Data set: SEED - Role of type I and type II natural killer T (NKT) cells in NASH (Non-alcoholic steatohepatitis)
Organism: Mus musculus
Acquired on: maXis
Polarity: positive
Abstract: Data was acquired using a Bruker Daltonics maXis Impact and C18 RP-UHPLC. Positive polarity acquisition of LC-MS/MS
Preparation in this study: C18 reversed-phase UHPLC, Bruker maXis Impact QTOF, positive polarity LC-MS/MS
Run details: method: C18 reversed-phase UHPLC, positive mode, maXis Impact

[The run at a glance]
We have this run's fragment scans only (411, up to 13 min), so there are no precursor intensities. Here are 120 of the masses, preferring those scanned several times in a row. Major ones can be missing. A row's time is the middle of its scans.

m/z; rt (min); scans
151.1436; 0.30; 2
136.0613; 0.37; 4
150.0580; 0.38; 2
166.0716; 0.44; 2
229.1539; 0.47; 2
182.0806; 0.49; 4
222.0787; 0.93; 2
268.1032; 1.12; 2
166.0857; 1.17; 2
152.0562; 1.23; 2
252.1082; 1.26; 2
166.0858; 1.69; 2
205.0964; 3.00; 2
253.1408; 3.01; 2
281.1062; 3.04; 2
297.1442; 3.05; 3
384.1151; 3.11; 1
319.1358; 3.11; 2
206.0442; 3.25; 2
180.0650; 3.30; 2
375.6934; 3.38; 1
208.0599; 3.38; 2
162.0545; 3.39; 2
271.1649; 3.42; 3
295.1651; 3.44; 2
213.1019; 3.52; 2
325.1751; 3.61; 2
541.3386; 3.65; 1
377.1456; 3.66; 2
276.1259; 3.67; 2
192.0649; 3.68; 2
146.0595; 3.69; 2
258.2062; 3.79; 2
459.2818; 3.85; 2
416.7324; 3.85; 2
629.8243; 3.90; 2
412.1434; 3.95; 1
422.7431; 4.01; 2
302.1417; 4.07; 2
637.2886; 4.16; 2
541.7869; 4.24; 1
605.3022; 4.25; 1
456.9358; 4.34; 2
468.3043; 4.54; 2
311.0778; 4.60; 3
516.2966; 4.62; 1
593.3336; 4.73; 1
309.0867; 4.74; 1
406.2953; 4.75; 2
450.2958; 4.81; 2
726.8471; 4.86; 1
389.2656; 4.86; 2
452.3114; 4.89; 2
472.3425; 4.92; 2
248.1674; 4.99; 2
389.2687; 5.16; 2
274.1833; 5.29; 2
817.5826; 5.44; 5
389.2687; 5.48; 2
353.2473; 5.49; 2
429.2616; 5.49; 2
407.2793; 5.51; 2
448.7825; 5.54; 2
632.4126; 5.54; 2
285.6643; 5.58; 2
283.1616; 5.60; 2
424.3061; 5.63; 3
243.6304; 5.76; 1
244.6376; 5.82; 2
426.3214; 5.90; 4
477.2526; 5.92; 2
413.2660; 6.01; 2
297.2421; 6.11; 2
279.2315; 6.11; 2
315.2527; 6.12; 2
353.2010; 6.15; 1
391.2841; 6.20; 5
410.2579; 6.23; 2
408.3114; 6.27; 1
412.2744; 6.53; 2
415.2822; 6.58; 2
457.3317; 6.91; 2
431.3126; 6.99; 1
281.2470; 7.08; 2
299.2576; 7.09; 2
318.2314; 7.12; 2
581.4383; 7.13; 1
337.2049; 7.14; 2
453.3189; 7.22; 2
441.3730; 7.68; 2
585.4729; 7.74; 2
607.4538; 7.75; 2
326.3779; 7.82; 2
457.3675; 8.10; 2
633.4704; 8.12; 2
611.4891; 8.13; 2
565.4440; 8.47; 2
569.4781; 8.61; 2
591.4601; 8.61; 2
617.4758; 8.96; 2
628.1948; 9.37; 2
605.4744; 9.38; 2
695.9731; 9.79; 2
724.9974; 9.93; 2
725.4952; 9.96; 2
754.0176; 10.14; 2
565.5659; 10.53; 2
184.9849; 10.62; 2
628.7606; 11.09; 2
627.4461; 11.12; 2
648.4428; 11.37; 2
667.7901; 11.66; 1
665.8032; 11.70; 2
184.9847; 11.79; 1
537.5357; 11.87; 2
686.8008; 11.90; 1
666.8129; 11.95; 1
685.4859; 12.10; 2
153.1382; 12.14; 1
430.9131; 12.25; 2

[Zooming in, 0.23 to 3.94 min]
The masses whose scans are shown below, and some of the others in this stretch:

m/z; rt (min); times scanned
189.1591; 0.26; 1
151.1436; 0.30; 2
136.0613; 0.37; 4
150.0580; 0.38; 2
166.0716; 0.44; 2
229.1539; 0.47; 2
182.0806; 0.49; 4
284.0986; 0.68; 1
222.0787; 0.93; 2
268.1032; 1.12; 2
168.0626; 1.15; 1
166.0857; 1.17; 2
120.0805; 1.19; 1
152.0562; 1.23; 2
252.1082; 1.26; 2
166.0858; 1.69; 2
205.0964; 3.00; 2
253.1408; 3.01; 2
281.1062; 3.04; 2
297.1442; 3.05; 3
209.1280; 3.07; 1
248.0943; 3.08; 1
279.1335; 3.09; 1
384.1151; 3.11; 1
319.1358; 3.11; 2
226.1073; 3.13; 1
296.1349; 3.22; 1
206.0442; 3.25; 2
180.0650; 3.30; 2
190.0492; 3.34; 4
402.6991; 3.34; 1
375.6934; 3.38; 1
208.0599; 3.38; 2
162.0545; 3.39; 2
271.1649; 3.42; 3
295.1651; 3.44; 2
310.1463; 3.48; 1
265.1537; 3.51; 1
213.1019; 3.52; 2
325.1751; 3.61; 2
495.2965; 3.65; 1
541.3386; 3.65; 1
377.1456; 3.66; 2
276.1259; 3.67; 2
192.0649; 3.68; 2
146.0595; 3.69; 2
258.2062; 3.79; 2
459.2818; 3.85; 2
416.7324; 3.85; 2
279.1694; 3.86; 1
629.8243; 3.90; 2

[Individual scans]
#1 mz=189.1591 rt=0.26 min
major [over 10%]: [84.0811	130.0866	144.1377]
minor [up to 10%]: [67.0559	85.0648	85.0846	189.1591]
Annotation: Putatively Nepsilon,nepsilon,nepsilon-trimethyllysine (C9H20N2O2, [M+H]+): C[N+](C)(C)CCCCC(N)C(=O)[O-]

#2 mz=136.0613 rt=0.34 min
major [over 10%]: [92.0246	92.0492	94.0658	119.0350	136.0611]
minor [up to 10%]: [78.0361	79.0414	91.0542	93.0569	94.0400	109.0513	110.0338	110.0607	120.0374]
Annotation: Tentative composition C5H6N5+. The call may need more than this one scan.

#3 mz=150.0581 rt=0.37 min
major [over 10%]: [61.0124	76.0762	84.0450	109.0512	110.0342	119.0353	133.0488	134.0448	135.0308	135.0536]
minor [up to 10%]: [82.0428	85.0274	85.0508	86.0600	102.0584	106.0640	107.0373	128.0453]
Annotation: Tentative composition C5H12NO2S+. Some main peaks are unassigned, so the spectrum may be mixed.

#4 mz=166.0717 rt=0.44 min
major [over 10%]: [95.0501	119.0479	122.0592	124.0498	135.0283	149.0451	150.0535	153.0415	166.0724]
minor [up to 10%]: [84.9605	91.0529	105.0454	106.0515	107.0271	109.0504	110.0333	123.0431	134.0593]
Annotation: Likely formula C6H7N5O ([M+H]+, ion C6H8N5O+).
Chance of each structure for C6H7N5O [M+H]+: 7-MeG, Cn1cnc2nc(N)nc(O)c21: 34% | 1-Methylguanine, Cn1c(N)nc2nc[nH]c2c1=O: 5% | other: 61%

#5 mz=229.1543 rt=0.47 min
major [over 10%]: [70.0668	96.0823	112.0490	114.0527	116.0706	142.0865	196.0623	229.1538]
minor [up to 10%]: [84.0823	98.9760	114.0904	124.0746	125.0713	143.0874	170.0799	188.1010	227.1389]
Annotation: Tentative composition C11H21N2O3+. A better scan would help confirm this.

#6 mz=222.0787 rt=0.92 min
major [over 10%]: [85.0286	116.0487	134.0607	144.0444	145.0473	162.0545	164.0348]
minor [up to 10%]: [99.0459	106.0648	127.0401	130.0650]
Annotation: Tentative composition C8H16NO4S+. The call may need more than this one scan. Some main peaks are unassigned, so the spectrum may be mixed.

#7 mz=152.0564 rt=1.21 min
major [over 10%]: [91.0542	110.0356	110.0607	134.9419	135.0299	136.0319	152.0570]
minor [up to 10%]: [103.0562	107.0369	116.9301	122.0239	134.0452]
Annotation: Ion formula C5H6N5O+; adduct and structure open. A better scan would help confirm this.

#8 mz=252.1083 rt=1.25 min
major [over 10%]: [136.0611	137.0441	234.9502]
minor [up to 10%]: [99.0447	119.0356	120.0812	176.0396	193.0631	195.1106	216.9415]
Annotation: [M+H]+ of C10H13N5O3; best candidate, uncertain: Deoxyadenosine, Nc1ncnc2c1ncn2C1CC(O)C(CO)O1.
Chance of each structure for C10H13N5O3 [M+H]+: Deoxyadenosine, Nc1ncnc2c1ncn2C1CC(O)C(CO)O1: 60% | cordycepin, Nc1ncnc2c1ncn2C1OC(CO)CC1O: 5% | 5'-deoxyadenosine, CC1OC(n2cnc3c(N)ncnc32)C(O)C1O: 4% | other: 31%

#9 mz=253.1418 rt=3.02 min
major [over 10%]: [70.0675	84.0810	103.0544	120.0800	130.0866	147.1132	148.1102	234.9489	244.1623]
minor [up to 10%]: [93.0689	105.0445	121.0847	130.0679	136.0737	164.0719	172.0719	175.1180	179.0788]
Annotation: Small ions: 130.0866 C6H12NO2+, 120.0800 C8H10N+, 103.0544 C8H7+, 93.0689 C7H9+, 84.0810 C5H10N+.

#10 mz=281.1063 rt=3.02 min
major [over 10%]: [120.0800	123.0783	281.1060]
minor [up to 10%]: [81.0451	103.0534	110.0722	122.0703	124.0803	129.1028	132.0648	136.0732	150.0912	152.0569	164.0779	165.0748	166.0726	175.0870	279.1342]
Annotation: Tentative composition C12H17N4O2S+.
Chance of each structure for C12H16N4O2S [M+H]+: Cc1ncc(Cn2c(C)c(CCO)sc2=O)c(N)n1: 44% | other: 56%

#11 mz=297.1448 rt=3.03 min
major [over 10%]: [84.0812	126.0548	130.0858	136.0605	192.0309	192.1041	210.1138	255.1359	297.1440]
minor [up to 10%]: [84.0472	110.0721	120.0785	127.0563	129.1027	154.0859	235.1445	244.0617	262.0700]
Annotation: Tentative composition C14H21N2O5+.
Chance of each structure for C14H20N2O5 [M+H]+: CC(=O)NC(CCCCn1cc(O)c(=O)cc1C)C(=O)O (in silico): 12% | CC(=O)NC(CCCCn1ccc(=O)c(O)c1C)C(=O)O (in silico): 3% | other: 85%

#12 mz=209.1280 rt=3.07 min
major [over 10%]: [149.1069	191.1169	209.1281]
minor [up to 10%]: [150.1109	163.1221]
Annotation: Ion formula C11H17N2O2+; adduct and structure open.

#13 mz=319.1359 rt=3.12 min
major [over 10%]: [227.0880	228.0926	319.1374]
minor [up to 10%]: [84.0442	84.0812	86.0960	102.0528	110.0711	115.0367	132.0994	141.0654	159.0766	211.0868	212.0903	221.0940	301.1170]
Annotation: Tentative composition C14H23O8+. The call may need more than this one scan. Some main peaks are unassigned, so the spectrum may be mixed.

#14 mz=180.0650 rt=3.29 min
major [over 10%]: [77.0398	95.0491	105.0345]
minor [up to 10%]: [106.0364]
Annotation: Ion formula C9H10NO3+; adduct and structure open. A better scan would help confirm this.

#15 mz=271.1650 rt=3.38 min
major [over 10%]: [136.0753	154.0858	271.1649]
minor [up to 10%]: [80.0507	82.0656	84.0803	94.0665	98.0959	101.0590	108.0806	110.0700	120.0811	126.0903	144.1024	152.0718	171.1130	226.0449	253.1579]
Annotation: Likely formula C13H22N2O4 ([M+H]+, ion C13H23N2O4+).
Chance of each structure for C13H22N2O4 [M+H]+: O=C(O)CCCCN=CCC=NCCCCC(=O)O (in silico): 10% | other: 90%

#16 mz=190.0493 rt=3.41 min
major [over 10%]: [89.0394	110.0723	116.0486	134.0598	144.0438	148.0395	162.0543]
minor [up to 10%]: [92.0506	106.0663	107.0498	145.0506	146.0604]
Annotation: [M+H]+ of C10H7NO3; best candidate, uncertain: Kynurenic acid, O=C(O)c1cc(=O)c2ccccc2[nH]1.
Chance of each structure for C10H7NO3 [M+H]+: Kynurenic acid, O=C(O)c1cc(=O)c2ccccc2[nH]1: 57% | 8-hydroxy-2-quinolinecarboxylic acid, O=C(O)c1ccc2cccc(O)c2n1: 5% | other: 38%

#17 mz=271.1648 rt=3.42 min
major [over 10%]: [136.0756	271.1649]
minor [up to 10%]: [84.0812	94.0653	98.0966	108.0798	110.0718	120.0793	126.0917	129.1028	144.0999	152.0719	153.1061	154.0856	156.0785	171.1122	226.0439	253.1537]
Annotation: Likely formula C13H22N2O4 ([M+H]+, ion C13H23N2O4+).
Chance of each structure for C13H22N2O4 [M+H]+: O=C(O)CCCCN=CCC=NCCCCC(=O)O (in silico): 10% | other: 90%

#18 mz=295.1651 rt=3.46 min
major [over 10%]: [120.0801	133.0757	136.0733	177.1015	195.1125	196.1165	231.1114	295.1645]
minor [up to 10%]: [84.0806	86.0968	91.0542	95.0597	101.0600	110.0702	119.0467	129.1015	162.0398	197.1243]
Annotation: Tentative composition C15H23N2O4+. A better scan would help confirm this.

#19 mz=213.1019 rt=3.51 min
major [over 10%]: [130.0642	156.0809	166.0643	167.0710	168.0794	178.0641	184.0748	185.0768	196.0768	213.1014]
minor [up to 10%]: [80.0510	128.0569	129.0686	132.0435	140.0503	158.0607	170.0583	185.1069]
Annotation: Level 4: C13H12N2O | [M+H]+.

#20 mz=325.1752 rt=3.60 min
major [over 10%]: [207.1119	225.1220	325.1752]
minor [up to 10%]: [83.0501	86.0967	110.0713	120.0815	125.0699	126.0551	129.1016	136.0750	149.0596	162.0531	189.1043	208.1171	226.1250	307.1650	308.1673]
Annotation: C16H25N2O5+ fits the precursor's mass; [M+H]+ of C16H24N2O5. Structure not assigned.

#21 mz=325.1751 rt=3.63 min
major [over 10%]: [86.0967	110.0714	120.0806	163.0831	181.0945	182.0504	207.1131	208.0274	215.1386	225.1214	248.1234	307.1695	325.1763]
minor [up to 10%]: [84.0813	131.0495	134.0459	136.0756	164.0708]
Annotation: Formula candidates: C16H25N2O5+ 0.22. Small ions: 120.0806 C8H10N+, 86.0967 C5H12N+, 84.0813 C5H10N+.

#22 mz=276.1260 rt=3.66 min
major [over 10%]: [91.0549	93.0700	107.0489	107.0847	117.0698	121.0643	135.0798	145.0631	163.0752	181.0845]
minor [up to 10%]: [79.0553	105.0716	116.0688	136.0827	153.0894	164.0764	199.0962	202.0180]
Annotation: Tentative composition C12H22NO4S+.

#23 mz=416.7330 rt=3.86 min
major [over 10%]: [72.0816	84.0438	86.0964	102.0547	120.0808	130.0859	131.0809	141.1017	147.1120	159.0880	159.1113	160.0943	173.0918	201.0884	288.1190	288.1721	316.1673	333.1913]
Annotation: Small ions: 147.1120 C6H15N2O2+, 131.0809 C5H11N2O2+, 102.0547 C4H8NO2+, 86.0964 C5H12N+, 72.0816 C4H10N+.

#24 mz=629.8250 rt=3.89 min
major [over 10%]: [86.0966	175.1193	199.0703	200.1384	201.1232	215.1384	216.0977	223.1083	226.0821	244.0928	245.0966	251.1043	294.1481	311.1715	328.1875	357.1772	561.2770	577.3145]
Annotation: Small ions: 86.0966 C5H12N+.

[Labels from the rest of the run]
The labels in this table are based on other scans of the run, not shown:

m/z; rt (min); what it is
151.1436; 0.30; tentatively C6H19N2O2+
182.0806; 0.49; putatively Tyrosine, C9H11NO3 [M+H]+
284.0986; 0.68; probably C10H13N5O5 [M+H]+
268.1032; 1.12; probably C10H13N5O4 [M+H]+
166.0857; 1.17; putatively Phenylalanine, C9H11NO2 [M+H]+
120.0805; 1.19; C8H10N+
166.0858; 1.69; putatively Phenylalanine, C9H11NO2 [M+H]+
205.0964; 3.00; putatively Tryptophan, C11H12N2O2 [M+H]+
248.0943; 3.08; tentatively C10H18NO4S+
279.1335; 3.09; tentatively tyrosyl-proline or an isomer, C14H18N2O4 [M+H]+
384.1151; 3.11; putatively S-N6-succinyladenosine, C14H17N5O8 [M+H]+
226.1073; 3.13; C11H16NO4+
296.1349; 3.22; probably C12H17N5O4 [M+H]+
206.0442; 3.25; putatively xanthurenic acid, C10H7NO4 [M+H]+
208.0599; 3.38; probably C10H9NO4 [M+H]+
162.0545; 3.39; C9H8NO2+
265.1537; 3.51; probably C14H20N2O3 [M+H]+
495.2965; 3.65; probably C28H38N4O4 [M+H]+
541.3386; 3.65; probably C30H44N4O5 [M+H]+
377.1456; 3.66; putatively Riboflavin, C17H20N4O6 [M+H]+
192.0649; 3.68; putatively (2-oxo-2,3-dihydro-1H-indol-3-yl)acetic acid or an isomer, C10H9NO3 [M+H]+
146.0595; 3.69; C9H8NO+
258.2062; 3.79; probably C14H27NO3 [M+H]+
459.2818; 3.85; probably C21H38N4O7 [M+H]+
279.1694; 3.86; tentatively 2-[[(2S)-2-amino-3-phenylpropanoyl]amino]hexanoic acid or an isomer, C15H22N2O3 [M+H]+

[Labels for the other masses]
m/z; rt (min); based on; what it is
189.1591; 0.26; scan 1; putatively Nepsilon,nepsilon,nepsilon-trimethyllysine, C9H20N2O2 [M+H]+
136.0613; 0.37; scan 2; tentatively C5H6N5+
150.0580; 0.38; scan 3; tentatively C5H12NO2S+ (the spectrum may be mixed)
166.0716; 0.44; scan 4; probably C6H7N5O [M+H]+
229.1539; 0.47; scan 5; tentatively C11H21N2O3+
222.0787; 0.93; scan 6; tentatively C8H16NO4S+ (the spectrum may be mixed)
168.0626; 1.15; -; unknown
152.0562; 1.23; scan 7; probably C5H6N5O+
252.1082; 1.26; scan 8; tentatively Deoxyadenosine, C10H13N5O3 [M+H]+
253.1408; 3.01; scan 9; unknown
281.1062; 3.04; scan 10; tentatively C12H17N4O2S+
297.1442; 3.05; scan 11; tentatively C14H21N2O5+
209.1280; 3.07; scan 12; C11H17N2O2+
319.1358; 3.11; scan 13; tentatively C14H23O8+ (the spectrum may be mixed)
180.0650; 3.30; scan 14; probably C9H10NO3+
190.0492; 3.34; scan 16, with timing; tentatively Kynurenic acid, C10H7NO3 [M+H]+, though it may just be [M+H-H2O]+ of the molecule that gives 208.0599 (C10H9NO4)
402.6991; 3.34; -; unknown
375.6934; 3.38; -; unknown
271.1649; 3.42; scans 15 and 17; probably C13H22N2O4 [M+H]+
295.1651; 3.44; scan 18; tentatively C15H23N2O4+
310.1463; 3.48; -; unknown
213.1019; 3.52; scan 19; probably C13H12N2O [M+H]+
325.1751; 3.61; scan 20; probably C16H24N2O5 [M+H]+
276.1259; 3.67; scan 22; tentatively C12H22NO4S+
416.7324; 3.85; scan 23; unknown
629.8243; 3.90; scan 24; unknown